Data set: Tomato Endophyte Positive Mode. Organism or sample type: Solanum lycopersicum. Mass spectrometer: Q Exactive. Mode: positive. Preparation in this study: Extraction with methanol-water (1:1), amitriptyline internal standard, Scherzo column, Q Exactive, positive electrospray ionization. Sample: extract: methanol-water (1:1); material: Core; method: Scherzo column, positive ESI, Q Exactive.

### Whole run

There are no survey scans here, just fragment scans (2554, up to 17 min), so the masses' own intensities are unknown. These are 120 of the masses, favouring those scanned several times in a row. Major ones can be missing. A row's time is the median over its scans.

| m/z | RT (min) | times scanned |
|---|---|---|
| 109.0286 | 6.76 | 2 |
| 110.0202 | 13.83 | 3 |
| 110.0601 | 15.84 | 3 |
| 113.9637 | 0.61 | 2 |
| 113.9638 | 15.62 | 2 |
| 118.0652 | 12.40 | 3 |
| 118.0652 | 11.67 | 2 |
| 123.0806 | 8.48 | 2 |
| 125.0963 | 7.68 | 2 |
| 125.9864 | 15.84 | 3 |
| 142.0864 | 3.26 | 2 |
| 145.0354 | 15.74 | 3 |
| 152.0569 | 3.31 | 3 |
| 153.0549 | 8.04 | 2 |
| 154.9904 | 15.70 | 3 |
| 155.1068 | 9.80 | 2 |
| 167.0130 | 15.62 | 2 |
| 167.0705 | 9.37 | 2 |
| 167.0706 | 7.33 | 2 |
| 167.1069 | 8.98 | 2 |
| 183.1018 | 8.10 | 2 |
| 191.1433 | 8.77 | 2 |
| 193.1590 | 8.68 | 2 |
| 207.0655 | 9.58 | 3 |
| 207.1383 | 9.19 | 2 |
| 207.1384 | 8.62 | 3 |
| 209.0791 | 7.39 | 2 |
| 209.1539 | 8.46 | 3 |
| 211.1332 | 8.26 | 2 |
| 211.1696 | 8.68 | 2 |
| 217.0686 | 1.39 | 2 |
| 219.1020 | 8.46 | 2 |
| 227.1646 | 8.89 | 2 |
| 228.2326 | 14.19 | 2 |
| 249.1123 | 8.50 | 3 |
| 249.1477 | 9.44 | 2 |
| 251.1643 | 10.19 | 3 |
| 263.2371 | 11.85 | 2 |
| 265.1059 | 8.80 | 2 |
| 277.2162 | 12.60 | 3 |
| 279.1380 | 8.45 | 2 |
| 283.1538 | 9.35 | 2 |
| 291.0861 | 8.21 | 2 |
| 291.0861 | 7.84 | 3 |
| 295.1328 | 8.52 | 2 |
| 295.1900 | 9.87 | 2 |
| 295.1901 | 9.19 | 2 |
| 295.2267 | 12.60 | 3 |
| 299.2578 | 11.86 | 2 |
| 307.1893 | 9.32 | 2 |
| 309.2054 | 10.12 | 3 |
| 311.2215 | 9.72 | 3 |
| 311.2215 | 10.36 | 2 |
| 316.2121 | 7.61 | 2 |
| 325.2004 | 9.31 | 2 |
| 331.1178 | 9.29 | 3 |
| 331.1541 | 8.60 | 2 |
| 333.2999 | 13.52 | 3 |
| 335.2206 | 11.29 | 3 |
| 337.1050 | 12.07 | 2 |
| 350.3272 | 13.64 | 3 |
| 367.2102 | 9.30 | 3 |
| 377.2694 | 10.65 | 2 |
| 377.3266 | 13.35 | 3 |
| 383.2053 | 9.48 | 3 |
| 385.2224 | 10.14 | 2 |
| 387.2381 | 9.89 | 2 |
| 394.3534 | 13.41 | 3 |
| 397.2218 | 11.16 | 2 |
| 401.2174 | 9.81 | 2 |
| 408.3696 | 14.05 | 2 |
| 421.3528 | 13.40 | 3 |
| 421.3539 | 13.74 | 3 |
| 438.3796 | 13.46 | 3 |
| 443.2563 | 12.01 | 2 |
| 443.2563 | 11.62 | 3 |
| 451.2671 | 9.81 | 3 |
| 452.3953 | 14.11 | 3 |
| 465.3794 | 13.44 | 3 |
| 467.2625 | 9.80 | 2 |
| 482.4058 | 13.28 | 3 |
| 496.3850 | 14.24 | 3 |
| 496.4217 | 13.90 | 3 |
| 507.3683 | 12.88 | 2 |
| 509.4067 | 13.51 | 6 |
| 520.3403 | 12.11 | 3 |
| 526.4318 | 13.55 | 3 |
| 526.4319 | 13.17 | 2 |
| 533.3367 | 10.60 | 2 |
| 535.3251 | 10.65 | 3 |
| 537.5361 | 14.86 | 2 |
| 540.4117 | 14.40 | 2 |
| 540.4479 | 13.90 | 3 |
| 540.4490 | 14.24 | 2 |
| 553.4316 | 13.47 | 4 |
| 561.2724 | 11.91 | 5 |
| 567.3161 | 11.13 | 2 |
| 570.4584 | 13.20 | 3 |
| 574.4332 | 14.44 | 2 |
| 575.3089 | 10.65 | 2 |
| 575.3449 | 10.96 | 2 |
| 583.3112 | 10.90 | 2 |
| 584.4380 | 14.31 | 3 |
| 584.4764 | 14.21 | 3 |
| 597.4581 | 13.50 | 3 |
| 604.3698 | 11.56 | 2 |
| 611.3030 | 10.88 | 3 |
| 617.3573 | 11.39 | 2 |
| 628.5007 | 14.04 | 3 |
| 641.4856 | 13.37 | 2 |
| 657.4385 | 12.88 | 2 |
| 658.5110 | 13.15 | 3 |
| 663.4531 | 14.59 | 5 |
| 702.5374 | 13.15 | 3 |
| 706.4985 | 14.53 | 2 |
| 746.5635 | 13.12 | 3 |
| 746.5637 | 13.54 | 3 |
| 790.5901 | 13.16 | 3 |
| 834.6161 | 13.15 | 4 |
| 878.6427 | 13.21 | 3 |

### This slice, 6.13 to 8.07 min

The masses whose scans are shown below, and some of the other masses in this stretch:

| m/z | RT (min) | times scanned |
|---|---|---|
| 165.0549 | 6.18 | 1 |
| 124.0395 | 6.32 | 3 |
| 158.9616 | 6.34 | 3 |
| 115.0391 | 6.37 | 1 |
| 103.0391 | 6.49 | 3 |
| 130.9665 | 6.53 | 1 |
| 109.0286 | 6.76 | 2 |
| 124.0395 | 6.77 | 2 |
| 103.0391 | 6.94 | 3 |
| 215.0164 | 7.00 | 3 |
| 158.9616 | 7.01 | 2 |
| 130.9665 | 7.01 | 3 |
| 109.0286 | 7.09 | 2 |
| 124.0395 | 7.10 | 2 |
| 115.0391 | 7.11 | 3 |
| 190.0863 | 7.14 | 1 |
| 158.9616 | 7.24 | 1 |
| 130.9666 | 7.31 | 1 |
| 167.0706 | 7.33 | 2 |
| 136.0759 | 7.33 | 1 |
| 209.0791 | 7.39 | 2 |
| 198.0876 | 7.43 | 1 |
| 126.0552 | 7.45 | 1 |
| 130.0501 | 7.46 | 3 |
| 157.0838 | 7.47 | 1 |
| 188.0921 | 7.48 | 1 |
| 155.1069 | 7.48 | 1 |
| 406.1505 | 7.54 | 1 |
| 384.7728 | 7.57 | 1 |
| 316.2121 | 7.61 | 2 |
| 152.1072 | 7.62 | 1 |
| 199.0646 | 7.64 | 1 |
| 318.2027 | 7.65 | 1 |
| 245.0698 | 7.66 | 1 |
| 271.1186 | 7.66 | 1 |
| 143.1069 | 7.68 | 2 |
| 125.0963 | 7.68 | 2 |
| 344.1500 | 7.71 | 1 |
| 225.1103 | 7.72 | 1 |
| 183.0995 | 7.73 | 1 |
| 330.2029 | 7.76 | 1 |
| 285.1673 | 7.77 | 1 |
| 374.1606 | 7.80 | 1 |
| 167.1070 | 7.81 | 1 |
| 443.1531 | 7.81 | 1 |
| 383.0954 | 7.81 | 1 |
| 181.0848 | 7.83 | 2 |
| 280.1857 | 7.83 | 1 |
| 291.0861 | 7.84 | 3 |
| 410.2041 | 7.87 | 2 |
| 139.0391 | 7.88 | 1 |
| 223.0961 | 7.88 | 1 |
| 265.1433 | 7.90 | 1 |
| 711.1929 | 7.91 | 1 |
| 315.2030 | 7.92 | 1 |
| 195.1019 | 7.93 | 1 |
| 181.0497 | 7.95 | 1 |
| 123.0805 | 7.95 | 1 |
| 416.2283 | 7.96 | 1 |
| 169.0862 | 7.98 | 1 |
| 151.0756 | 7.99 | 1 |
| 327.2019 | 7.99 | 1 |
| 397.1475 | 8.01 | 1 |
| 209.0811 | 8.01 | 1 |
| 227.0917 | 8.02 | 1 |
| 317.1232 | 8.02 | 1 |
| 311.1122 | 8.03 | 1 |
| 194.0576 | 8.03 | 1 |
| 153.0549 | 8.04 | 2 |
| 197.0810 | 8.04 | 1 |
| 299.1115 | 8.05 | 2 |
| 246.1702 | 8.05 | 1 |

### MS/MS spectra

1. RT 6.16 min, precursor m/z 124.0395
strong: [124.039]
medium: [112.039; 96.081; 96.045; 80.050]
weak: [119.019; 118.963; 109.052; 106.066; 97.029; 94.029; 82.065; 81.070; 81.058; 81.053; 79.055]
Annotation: C6H6NO2+; most likely C6H5NO2 as [M+H]+. No structure assigned. This scan alone may not settle the call.
Chance of each structure for C6H5NO2 [M+H]+: nicotinic acid, O=C(O)c1cccnc1 43%; Isonicotinic acid, O=C(O)c1ccncc1 3%; none of these 54%
Assigned peaks: 124.039 = precursor; 97.029 = C5H5O2+ loss of HCN; 96.045 = C5H6NO+ loss of CO; 94.029 = C5H4NO+ loss of CH2O; 80.050 = C5H6N+ loss of CO2

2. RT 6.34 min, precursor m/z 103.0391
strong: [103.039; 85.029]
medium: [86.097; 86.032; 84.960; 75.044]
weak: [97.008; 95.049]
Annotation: Losses from the precursor: H2O to 85.029, CO to 75.044. By mass alone: 85.029 C4H5O2+, 75.044 C3H7O2+. No confident formula. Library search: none.

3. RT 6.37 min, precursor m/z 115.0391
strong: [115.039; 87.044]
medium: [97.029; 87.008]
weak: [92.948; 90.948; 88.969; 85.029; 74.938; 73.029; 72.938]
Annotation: C5H7O3+; most likely C5H6O3 as [M+H]+. No structure assigned.
Chance of each structure for C5H6O3 [M+H]+: 2,3-dihydro-1,4-dioxepin-5-one, O=C1C=COCCO1 10%; 2H-pyran-4,5-diol, OC1=CCOC=C1O 3%; none of these 87%
Assigned peaks: 115.039 = precursor; 97.029 = C5H5O2+ loss of H2O; 87.044 = C4H7O2+ loss of CO; 87.008 = C3H3O3+ loss of C2H4

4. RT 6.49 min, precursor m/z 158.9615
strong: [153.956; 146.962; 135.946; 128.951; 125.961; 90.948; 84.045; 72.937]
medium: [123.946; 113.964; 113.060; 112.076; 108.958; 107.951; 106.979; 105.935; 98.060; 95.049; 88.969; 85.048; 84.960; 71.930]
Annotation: Reads as salt cluster ion.

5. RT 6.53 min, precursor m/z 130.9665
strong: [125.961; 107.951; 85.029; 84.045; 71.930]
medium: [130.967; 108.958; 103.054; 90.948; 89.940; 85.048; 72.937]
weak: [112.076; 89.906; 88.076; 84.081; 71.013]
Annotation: Reads as inorganic or metal-containing ion.

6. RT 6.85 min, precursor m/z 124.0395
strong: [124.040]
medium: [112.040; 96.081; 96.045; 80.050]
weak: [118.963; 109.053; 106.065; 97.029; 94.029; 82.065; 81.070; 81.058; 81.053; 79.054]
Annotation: C6H6NO2+; most likely C6H5NO2 as [M+H]+. No structure assigned. Class: Pyridines and derivatives. This scan alone may not settle the call.
Chance of each structure for C6H5NO2 [M+H]+: nicotinic acid, O=C(O)c1cccnc1 43%; Isonicotinic acid, O=C(O)c1ccncc1 3%; none of these 54%
Assigned peaks: 124.040 = precursor; 97.029 = C5H5O2+ loss of HCN; 96.045 = C5H6NO+ loss of CO; 94.029 = C5H4NO+ loss of CH2O; 80.050 = C5H6N+ loss of CO2

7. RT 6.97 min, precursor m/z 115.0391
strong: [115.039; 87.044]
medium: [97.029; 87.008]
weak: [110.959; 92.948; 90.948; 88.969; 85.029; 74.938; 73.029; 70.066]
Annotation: C5H7O3+; most likely C5H6O3 as [M+H]+. No structure assigned.
Chance of each structure for C5H6O3 [M+H]+: 2,3-dihydro-1,4-dioxepin-5-one, O=C1C=COCCO1 10%; 2H-pyran-4,5-diol, OC1=CCOC=C1O 3%; none of these 87%
Assigned peaks: 115.039 = precursor; 97.029 = C5H5O2+ loss of H2O; 87.044 = C4H7O2+ loss of CO; 87.008 = C3H3O3+ loss of C2H4

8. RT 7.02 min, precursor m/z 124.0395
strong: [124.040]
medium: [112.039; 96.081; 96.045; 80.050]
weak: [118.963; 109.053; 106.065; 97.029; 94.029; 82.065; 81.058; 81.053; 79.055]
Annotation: C6H6NO2+; most likely C6H5NO2 as [M+H]+. No structure assigned.
Assigned peaks: 124.040 = precursor; 97.029 = C5H5O2+ loss of HCN; 96.045 = C5H6NO+ loss of CO; 94.029 = C5H4NO+ loss of CH2O; 80.050 = C5H6N+ loss of CO2

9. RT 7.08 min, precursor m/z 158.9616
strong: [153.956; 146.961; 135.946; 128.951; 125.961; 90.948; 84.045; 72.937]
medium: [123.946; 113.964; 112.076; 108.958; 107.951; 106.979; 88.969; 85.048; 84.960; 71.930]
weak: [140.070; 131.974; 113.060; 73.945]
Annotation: Reads as salt cluster ion.

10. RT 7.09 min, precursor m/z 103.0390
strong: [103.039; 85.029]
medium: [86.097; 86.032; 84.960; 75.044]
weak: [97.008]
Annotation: Losses from the precursor: H2O to 85.029, CO to 75.044. By mass alone: 85.029 C4H5O2+, 75.044 C3H7O2+. No confident formula. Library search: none.

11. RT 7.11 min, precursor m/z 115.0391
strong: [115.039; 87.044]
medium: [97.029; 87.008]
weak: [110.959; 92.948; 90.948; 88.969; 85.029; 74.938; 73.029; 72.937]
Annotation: C5H7O3+; most likely C5H6O3 as [M+H]+. No structure assigned.
Chance of each structure for C5H6O3 [M+H]+: 2,3-dihydro-1,4-dioxepin-5-one, O=C1C=COCCO1 10%; 2H-pyran-4,5-diol, OC1=CCOC=C1O 3%; none of these 87%
Assigned peaks: 115.039 = precursor; 97.029 = C5H5O2+ loss of H2O; 87.044 = C4H7O2+ loss of CO; 87.008 = C3H3O3+ loss of C2H4

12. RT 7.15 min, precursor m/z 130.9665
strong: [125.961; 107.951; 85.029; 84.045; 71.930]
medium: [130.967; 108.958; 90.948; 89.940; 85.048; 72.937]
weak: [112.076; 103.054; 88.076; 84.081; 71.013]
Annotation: Reads as inorganic or metal-containing ion.

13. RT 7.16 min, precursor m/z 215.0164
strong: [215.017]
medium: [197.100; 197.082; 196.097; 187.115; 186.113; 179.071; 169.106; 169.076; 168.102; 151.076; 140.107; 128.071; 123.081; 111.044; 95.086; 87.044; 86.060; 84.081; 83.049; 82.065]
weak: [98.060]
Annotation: By mass alone: 87.044 C4H7O2+. No confident formula. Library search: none.

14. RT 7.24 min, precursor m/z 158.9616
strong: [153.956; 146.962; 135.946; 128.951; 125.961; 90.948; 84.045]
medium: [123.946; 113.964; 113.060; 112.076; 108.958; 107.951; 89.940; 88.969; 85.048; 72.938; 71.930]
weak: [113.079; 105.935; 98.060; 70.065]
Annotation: Reads as salt cluster ion.

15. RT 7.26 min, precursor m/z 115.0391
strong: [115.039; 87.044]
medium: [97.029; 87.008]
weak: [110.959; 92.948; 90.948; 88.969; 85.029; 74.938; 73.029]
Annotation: C5H7O3+; most likely C5H6O3 as [M+H]+. No structure assigned.
Chance of each structure for C5H6O3 [M+H]+: 2,3-dihydro-1,4-dioxepin-5-one, O=C1C=COCCO1 10%; 2H-pyran-4,5-diol, OC1=CCOC=C1O 3%; none of these 87%
Assigned peaks: 115.039 = precursor; 97.029 = C5H5O2+ loss of H2O; 87.044 = C4H7O2+ loss of CO; 87.008 = C3H3O3+ loss of C2H4

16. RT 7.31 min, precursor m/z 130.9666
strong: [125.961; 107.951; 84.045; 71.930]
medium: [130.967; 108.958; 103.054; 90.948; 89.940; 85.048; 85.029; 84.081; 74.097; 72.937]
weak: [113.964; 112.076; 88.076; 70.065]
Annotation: Likely iron adduct ion: FeC2H5NO2+.

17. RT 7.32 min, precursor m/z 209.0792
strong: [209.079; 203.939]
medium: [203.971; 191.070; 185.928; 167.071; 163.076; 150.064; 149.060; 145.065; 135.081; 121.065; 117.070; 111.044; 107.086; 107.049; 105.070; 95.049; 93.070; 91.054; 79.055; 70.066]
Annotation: By mass alone: 135.081 C9H11O+, 121.065 C8H9O+, 117.070 C9H9+, 111.044 C6H7O2+, 107.086 C8H11+, 107.049 C7H7O+, 105.070 C8H9+, 95.049 C6H7O+, 93.070 C7H9+, 91.054 C7H7+, 79.055 C6H7+, 70.066 C4H8N+. No confident formula. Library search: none.

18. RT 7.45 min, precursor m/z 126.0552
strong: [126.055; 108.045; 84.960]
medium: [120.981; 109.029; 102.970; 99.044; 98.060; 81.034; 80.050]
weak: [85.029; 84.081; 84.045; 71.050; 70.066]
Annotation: C6H8NO2+; most likely C6H7NO2 as [M+H]+. No structure assigned.
Chance of each structure for C6H7NO2 [M+H]+: 4-Aminocatechol, Nc1ccc(O)c(O)c1 19%; aminohydroquinone, Nc1cc(O)ccc1O 5%; none of these 76%
Assigned peaks: 126.055 = precursor; 109.029 = C6H5O2+ loss of NH3; 108.045 = C6H6NO+ loss of H2O; 99.044 = C5H7O2+ loss of HCN; 98.060 = C5H8NO+ loss of CO; 84.045 = C4H6NO+ loss of C2H2O; 81.034 = C5H5O+ loss of CH3NO; 80.050 = C5H6N+ loss of CH2O2; 71.050 = C4H7O+ loss of C2HNO; 70.066 = C4H8N+ loss of C2O2

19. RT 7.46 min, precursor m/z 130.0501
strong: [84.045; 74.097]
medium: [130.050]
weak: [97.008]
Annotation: C5H8NO3+; most likely C5H7NO3 as [M+H]+. No structure assigned.

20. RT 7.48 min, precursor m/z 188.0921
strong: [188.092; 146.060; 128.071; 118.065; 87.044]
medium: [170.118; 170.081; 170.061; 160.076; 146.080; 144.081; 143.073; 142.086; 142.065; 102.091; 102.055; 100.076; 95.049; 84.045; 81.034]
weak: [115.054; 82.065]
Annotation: The ion is C8H14NO4+.

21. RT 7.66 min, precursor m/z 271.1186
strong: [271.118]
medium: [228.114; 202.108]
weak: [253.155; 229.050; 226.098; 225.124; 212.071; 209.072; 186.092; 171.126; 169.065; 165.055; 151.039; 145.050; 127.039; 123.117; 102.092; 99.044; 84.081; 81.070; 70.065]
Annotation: Losses from the precursor: HNCO to 228.114, CH3NO to 226.098. By mass alone: 145.050 C6H9O4+, 127.039 C6H7O3+, 123.117 C9H15+, 102.092 C5H12NO+, 99.044 C5H7O2+, 84.081 C5H10N+, 81.070 C6H9+, 70.065 C4H8N+. No confident formula. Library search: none.

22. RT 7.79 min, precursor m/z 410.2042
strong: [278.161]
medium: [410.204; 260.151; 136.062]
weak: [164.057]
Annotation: Tentative composition C18H28N5O6+.
Assigned peaks: 410.204 = precursor; 278.161 = C13H20N5O2+ loss of C5H8O4; 260.151 = C13H18N5O+ loss of C5H10O5; 136.062 = C5H6N5+

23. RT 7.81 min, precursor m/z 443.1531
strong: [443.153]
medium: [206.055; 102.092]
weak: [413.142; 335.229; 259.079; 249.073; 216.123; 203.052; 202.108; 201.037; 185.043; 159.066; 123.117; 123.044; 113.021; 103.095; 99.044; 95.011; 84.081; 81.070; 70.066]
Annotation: Losses from the precursor: CH2O to 413.142. By mass alone: 159.066 C7H11O4+, 123.117 C9H15+, 123.044 C7H7O2+, 102.092 C5H12NO+, 99.044 C5H7O2+, 84.081 C5H10N+, 81.070 C6H9+, 70.066 C4H8N+. No confident formula. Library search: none.

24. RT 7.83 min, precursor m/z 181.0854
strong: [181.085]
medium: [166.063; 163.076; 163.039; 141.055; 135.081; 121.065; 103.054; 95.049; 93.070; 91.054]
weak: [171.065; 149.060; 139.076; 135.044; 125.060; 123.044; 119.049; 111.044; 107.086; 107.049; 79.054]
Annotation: Losses from the precursor: H2O to 163.076, CH4O to 149.060, CH2O2 to 135.081, C2H4O2 to 121.065. By mass alone: 141.055 C7H9O3+, 139.076 C8H11O2+, 135.081 C9H11O+, 125.060 C7H9O2+, 123.044 C7H7O2+, 121.065 C8H9O+, 111.044 C6H7O2+, 107.086 C8H11+, 107.049 C7H7O+, 103.054 C8H7+, 95.049 C6H7O+, 93.070 C7H9+, 91.054 C7H7+, 79.054 C6H7+. No confident formula. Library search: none.

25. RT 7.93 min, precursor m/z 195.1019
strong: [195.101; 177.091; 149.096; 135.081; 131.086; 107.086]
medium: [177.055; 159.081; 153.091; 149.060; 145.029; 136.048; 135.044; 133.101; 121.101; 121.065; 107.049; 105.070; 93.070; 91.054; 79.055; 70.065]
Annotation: Losses from the precursor: H2O to 177.091, CH2O2 to 149.096, C2H4O2 to 135.081, CH2O2 + H2O to 131.086. By mass alone: 149.096 C10H13O+, 135.081 C9H11O+, 133.101 C10H13+, 131.086 C10H11+, 121.101 C9H13+, 121.065 C8H9O+, 107.086 C8H11+, 107.049 C7H7O+, 105.070 C8H9+, 93.070 C7H9+, 91.054 C7H7+, 79.055 C6H7+, 70.065 C4H8N+. No confident formula. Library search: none.

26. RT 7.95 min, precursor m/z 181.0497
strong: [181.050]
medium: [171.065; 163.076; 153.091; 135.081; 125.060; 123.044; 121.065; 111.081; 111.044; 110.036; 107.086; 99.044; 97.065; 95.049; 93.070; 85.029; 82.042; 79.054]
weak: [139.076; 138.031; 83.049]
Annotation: The ion is C9H9O4+.
Assigned peaks: 181.050 = precursor; 138.031 = C7H6O3+•; 125.060 = C7H9O2+ loss of C2O2; 123.044 = C7H7O2+ loss of C2H2O2; 111.044 = C6H7O2+ loss of C3H2O2; 110.036 = C6H6O2+•; 99.044 = C5H7O2+ loss of C4H2O2; 97.065 = C6H9O+ loss of C3O3; 95.049 = C6H7O+ loss of C3H2O3; 93.070 = C7H9+ loss of C2O4; 85.029 = C4H5O2+ loss of C5H4O2; 83.049 = C5H7O+ loss of C4H2O3; 79.054 = C6H7+ loss of C3H2O4

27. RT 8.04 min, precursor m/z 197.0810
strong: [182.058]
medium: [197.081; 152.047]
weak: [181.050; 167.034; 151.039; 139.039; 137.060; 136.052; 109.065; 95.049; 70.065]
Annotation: The ion is C10H13O4+.
Assigned peaks: 197.081 = precursor; 182.058 = C9H10O4+•; 167.034 = C8H7O4+ loss of C2H6; 152.047 = C8H8O3+•; 151.039 = C8H7O3+ loss of C2H6O

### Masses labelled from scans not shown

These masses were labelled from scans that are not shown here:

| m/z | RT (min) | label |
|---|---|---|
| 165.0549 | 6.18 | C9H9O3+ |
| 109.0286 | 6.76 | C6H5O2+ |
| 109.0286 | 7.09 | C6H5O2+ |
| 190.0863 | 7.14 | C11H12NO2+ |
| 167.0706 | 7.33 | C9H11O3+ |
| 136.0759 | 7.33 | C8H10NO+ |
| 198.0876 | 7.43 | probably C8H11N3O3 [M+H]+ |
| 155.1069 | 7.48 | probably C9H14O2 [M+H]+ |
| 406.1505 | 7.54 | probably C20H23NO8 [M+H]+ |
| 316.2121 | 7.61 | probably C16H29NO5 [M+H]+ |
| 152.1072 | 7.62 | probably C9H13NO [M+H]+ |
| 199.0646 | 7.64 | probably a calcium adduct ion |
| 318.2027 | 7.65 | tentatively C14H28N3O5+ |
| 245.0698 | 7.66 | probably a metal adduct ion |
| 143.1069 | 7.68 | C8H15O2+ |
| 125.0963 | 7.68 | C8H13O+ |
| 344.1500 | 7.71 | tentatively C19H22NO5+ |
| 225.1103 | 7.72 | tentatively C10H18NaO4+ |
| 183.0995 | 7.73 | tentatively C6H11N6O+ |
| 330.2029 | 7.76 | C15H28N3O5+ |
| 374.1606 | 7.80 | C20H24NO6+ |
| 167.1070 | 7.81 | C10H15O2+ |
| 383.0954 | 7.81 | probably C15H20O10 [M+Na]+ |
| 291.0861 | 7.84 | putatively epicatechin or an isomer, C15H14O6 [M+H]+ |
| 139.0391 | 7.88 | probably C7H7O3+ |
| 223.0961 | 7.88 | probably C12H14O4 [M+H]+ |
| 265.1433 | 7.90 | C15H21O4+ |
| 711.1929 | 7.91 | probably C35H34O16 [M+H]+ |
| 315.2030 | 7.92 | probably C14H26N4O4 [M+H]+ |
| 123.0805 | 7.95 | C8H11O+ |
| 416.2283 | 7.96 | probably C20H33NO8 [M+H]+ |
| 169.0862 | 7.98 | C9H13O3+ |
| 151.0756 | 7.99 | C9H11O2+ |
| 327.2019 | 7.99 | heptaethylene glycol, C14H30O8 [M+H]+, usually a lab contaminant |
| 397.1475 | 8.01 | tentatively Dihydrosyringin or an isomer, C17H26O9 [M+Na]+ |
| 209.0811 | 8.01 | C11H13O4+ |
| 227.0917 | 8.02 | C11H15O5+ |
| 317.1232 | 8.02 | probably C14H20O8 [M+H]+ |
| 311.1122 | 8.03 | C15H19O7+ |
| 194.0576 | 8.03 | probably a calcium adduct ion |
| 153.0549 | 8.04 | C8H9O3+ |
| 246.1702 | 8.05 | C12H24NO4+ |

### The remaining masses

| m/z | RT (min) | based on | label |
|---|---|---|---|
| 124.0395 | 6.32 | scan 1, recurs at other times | probably C6H5NO2 [M+H]+ (perhaps background, or a peak's tail) |
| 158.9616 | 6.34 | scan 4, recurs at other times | probably a salt cluster ion (perhaps background, or a peak's tail) |
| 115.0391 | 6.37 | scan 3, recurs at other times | probably C5H6O3 [M+H]+ (perhaps background, or a peak's tail) |
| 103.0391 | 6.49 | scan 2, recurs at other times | no label (perhaps background, or a peak's tail) |
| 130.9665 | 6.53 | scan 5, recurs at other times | probably an inorganic or metal-containing ion (perhaps background, or a peak's tail) |
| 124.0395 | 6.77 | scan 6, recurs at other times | probably C6H5NO2 [M+H]+ (perhaps background, or a peak's tail) |
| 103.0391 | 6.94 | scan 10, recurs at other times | no label (perhaps background, or a peak's tail) |
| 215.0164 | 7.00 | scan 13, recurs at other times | no label (perhaps background, or a peak's tail) |
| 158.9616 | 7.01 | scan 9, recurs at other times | probably a salt cluster ion (perhaps background, or a peak's tail) |
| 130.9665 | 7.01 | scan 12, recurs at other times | probably an inorganic or metal-containing ion (perhaps background, or a peak's tail) |
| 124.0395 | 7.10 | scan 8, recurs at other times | probably C6H5NO2 [M+H]+ (perhaps background, or a peak's tail) |
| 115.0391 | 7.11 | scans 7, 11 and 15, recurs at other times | probably C5H6O3 [M+H]+ (perhaps background, or a peak's tail) |
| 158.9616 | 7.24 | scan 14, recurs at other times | probably a salt cluster ion (perhaps background, or a peak's tail) |
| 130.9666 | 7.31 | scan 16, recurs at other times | probably an iron adduct ion (perhaps background, or a peak's tail) |
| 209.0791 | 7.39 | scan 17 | no label |
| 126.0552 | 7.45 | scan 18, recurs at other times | probably C6H7NO2 [M+H]+ (perhaps background, or a peak's tail) |
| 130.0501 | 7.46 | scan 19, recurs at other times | probably C5H7NO3 [M+H]+ (perhaps background, or a peak's tail) |
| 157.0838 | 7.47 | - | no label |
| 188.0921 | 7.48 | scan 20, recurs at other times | probably C8H14NO4+ (perhaps background, or a peak's tail) |
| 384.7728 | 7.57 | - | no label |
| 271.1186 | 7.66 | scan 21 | no label |
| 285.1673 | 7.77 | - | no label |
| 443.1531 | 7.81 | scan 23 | no label |
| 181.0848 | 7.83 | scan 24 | no label |
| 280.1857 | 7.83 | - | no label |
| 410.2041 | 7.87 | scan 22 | tentatively C18H28N5O6+ |
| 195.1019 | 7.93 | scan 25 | no label |
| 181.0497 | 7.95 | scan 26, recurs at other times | C9H9O4+ (perhaps background, or a peak's tail) |
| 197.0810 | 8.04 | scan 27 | C10H13O4+ |
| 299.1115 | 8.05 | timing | probably [M+H-H2O]+ of the molecule that gives 317.1232 (C14H20O8) |

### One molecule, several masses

- At 8.02 min, 2 masses probably come from one molecule, C14H20O8: 317.1232 [M+H]+ and 299.1115 [M+H-H2O]+.